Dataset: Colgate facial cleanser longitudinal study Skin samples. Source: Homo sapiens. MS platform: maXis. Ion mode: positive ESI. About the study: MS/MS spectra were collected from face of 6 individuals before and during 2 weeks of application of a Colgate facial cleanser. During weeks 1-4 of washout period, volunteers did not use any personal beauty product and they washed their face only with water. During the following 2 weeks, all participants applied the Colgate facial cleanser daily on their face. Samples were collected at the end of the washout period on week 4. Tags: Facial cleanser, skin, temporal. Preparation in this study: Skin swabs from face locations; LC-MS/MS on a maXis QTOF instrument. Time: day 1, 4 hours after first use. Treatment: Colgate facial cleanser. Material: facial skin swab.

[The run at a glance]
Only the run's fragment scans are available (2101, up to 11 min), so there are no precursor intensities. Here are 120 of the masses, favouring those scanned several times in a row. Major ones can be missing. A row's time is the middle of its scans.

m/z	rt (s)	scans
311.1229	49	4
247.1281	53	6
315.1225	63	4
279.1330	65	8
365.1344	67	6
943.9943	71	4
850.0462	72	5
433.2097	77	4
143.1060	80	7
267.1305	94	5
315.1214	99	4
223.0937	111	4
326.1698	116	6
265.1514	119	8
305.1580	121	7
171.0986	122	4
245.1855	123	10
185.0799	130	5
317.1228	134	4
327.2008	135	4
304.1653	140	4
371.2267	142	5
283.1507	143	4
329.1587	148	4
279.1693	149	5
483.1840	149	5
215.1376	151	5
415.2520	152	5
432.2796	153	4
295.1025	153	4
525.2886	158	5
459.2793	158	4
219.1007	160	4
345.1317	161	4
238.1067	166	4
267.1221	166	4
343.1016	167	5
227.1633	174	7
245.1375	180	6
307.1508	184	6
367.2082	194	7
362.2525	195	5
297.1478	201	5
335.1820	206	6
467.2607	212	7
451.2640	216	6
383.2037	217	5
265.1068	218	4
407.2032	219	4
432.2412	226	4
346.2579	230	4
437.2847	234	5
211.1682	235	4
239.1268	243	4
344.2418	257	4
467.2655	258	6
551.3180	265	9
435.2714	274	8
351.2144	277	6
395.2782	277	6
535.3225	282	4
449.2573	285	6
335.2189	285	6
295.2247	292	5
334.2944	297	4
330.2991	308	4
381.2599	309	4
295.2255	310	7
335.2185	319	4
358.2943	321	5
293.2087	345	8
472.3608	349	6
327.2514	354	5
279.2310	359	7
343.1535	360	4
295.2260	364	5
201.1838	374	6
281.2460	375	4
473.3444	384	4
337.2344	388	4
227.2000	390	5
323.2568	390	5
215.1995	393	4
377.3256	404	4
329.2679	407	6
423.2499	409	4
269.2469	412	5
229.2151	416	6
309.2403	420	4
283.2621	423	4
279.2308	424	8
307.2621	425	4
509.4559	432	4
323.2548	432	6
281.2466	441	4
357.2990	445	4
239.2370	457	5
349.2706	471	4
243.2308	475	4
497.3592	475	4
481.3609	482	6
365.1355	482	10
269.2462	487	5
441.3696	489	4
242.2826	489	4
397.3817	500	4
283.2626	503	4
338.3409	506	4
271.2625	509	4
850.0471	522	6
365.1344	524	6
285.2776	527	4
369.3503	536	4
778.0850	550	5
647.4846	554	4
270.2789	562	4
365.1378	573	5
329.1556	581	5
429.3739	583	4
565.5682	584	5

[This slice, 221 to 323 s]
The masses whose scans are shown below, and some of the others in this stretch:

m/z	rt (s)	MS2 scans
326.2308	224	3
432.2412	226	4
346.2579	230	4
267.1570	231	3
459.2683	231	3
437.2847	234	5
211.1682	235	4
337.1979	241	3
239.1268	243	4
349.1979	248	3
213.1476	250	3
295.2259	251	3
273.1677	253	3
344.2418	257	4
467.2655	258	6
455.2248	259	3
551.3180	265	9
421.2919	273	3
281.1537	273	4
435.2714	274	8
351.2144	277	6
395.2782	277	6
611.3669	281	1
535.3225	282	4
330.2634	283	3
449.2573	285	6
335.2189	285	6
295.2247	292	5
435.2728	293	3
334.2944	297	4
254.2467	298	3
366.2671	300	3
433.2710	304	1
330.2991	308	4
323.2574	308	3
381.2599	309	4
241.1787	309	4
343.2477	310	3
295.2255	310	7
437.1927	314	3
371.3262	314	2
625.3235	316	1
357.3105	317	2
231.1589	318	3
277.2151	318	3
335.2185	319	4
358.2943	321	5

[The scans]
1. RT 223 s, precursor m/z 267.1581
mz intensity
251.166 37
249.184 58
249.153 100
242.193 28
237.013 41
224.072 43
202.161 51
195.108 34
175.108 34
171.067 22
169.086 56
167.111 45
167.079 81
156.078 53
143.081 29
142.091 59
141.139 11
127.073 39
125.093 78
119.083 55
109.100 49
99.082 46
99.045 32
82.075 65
Small ions: 141.139 C8H17N2+, 109.100 C8H13+, 99.045 C5H7O2+.

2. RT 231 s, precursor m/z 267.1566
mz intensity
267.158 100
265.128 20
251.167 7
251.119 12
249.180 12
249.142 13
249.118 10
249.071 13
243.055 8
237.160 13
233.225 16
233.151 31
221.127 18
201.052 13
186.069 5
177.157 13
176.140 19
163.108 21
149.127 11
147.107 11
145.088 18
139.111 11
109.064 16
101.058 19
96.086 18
The ion is C15H23O4+. A better scan would help confirm this. Some main peaks are unassigned, so the spectrum may be mixed.

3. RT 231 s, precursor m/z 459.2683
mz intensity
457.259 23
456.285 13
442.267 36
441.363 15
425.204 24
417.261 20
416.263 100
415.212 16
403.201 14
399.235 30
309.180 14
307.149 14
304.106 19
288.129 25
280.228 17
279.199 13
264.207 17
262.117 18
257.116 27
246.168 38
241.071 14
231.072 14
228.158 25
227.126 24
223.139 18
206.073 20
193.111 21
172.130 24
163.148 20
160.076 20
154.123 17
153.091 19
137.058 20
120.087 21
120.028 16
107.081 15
Neutral losses: HNCO to 416.263. Small ions: 163.148 C12H19+.

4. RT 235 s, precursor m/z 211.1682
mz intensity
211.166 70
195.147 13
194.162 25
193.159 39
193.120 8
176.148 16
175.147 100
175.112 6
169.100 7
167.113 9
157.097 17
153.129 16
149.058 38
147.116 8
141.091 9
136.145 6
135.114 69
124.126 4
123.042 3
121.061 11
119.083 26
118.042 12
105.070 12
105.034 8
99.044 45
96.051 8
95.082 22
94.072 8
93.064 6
Likely formula C13H22O2 ([M+H]+, ion C13H23O2+).

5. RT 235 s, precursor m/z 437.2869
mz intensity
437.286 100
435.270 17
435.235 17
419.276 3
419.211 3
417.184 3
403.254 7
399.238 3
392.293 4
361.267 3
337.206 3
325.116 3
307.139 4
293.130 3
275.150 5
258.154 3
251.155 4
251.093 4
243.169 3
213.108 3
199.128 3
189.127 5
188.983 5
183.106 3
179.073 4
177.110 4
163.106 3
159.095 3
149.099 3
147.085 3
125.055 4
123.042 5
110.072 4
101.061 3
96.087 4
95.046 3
Neutral losses: H2O to 419.276. Small ions: 163.106 C6H15N2O3+.

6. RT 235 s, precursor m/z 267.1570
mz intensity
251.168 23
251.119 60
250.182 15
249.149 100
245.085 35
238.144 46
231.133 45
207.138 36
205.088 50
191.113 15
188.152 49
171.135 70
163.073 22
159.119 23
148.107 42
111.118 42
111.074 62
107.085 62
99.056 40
Small ions: 107.085 C8H11+.

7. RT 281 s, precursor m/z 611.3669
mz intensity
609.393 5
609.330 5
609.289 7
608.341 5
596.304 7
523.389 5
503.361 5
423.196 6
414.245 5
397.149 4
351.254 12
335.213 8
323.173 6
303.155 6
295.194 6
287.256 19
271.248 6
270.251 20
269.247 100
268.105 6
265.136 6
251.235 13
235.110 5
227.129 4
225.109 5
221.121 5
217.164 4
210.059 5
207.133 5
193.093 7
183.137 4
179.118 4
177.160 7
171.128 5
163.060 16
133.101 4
The ion is C29H55O13+. A better scan would help confirm this. Confidence 0.90.
Assigned peaks: 133.101 C10H13+; 163.060 C6H11O5+; 183.137 C11H19O2+; 235.110 C17H15O+; 251.235 C17H31O+; 269.247 C17H33O2+; 287.256 C17H35O3+
Structure candidates for C29H54O13 [M+H]+, most likely first: CC(CCCCCCCCCCCCCCC(=O)O)OC1OC(CO)C(O)C(O)C1OC1OC(CO)C(O)C(O)C1O 7%; COC(=O)CCCCCCCCCCCCCCCOC1OC(CO)C(O)C(O)C1OC1OC(CO)C(O)C(O)C1O 6%; COC(=O)CCCCCCCCCCCCCC(C)OC1OC(CO)C(O)C(O)C1OC1OC(CO)C(O)C(O)C1O 3%; something else 84%

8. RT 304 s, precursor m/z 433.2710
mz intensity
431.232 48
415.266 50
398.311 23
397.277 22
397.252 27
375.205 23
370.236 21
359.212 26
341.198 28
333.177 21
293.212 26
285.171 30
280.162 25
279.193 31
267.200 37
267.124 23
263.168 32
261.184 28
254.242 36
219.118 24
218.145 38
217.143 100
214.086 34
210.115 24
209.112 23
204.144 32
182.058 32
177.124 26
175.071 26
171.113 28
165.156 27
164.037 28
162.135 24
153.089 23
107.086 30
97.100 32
Small ions: 107.086 C8H11+, 97.100 C7H13+.

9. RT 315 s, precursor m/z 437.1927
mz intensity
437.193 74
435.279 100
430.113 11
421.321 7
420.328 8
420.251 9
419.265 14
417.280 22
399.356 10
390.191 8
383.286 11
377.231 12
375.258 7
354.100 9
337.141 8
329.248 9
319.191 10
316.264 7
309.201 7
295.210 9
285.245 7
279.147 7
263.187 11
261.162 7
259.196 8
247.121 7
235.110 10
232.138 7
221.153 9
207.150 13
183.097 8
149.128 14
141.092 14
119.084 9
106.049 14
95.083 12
Tentative composition C24H30NaO6+. A better scan would help confirm this. Some main peaks are unassigned, so the spectrum may be mixed.

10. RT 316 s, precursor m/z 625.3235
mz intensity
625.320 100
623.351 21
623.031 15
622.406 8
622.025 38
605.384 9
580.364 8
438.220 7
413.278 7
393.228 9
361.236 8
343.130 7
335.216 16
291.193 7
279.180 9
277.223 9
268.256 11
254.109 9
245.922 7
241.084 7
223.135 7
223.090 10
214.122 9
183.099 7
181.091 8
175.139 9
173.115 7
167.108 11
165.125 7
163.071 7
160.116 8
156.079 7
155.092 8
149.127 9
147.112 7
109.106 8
Tentative composition C30H50NaO12+. A better scan would help confirm this.

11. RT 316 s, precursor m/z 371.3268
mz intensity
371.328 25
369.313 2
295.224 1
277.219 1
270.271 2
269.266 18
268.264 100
Tentative composition C21H43N2O3+. Confidence 0.77.
Assigned peaks: 268.264 C17H34NO+ loss of C4H9NO2; 371.328 C21H43N2O3+ (precursor)

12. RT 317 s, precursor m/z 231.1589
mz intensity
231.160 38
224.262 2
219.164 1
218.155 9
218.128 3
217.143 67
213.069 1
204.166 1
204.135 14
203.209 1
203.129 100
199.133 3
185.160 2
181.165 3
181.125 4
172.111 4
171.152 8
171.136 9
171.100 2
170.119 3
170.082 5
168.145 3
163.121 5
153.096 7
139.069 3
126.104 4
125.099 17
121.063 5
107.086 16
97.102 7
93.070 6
Tentative composition C12H23O4+. A better scan would help confirm this.

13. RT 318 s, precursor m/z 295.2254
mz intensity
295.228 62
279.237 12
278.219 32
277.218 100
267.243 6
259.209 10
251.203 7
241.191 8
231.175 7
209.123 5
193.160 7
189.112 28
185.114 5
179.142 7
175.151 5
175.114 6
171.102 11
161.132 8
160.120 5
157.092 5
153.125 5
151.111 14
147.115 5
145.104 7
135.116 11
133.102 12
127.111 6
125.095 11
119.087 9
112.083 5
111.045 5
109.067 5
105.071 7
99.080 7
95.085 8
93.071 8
Small ions: 161.132 C12H17+, 135.116 C10H15+, 133.102 C10H13+, 105.071 C8H9+, 95.085 C7H11+.

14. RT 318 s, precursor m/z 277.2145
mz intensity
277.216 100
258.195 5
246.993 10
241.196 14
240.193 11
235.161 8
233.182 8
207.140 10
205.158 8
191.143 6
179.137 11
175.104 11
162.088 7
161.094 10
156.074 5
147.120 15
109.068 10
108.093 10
The ion is C18H29O2+. A better scan would help confirm this.

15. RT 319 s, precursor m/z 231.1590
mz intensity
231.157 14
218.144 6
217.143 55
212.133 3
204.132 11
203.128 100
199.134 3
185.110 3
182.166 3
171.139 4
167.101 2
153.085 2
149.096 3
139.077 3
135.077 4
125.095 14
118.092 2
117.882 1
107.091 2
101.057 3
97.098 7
Tentative composition C12H23O4+. A better scan would help confirm this. Confidence 0.70.
Assigned peaks: 125.095 C8H13O+ loss of C4H10O3; 203.128 C10H19O4+ loss of C2H4; 217.143 C11H21O4+ loss of CH2; 231.157 C12H23O4+ (precursor)
Structure candidates for C12H22O4 [M+H]+, most likely first: 9-O-ethyl 1-O-methyl nonanedioate, CCOC(=O)CCCCCCCC(=O)OC 13%; ethyl 5-acetyloxyoctanoate, CCCC(CCCC(=O)OCC)OC(C)=O 4%; something else 83%

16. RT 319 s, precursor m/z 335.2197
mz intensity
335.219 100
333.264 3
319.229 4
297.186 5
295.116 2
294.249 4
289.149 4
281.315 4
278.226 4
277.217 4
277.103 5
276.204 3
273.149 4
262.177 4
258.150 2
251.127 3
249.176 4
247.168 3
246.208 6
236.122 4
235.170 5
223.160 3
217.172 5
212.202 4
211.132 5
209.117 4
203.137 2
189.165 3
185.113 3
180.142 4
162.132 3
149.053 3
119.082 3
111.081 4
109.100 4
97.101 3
Tentative composition C20H31O4+. A better scan would help confirm this.

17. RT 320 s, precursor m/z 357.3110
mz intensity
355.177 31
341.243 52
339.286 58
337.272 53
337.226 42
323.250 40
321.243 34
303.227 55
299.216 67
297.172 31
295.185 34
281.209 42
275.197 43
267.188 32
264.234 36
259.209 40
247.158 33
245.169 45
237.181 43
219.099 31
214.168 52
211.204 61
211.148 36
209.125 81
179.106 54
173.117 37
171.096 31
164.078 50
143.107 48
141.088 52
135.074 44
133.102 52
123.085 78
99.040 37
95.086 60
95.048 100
Tentative composition C20H41N2O3+. A better scan would help confirm this. Some main peaks are unassigned, so the spectrum may be mixed.

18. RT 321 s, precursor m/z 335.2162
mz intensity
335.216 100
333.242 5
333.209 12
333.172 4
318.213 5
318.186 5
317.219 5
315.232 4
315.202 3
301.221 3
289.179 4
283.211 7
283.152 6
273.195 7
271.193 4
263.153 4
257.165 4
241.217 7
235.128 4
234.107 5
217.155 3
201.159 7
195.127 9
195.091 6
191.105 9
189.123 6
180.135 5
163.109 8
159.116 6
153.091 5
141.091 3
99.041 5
Tentative composition C18H32NaO4+. A better scan would help confirm this.

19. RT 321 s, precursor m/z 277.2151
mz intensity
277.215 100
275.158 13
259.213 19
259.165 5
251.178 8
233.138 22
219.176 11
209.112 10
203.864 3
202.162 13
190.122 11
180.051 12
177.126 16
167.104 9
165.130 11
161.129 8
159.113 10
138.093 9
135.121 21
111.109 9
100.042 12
Tentative composition C18H29O2+. A better scan would help confirm this.

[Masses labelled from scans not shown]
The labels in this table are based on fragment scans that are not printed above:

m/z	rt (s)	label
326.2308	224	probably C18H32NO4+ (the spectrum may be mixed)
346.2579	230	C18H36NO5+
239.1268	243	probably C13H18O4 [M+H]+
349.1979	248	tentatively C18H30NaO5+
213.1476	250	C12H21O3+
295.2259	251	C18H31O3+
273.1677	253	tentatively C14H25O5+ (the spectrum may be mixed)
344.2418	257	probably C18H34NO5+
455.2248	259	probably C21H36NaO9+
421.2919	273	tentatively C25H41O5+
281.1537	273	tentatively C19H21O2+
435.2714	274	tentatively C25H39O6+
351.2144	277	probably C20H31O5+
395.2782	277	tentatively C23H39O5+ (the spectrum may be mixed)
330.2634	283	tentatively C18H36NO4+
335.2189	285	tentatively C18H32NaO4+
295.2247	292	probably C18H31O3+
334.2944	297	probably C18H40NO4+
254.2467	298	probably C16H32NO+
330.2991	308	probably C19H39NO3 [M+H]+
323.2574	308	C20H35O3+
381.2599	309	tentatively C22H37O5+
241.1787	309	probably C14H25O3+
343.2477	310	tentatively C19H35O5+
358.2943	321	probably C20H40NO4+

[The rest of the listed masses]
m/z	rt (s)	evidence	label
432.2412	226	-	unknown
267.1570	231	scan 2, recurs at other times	probably C15H23O4+ (the spectrum may be mixed) (perhaps background, or a peak's tail)
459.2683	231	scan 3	unknown
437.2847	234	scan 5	unknown
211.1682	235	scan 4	probably C13H22O2 [M+H]+
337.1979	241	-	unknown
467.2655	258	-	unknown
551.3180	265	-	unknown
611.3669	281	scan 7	probably C29H55O13+
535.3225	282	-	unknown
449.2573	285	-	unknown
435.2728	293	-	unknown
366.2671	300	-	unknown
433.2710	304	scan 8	unknown
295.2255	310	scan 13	unknown
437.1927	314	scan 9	tentatively C24H30NaO6+ (the spectrum may be mixed)
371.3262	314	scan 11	tentatively C21H43N2O3+
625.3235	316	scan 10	tentatively C30H50NaO12+
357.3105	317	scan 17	tentatively C20H41N2O3+ (the spectrum may be mixed)
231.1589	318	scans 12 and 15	tentatively C12H23O4+
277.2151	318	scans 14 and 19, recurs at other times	probably C18H29O2+ (perhaps background, or a peak's tail)
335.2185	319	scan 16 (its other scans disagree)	tentatively C20H31O4+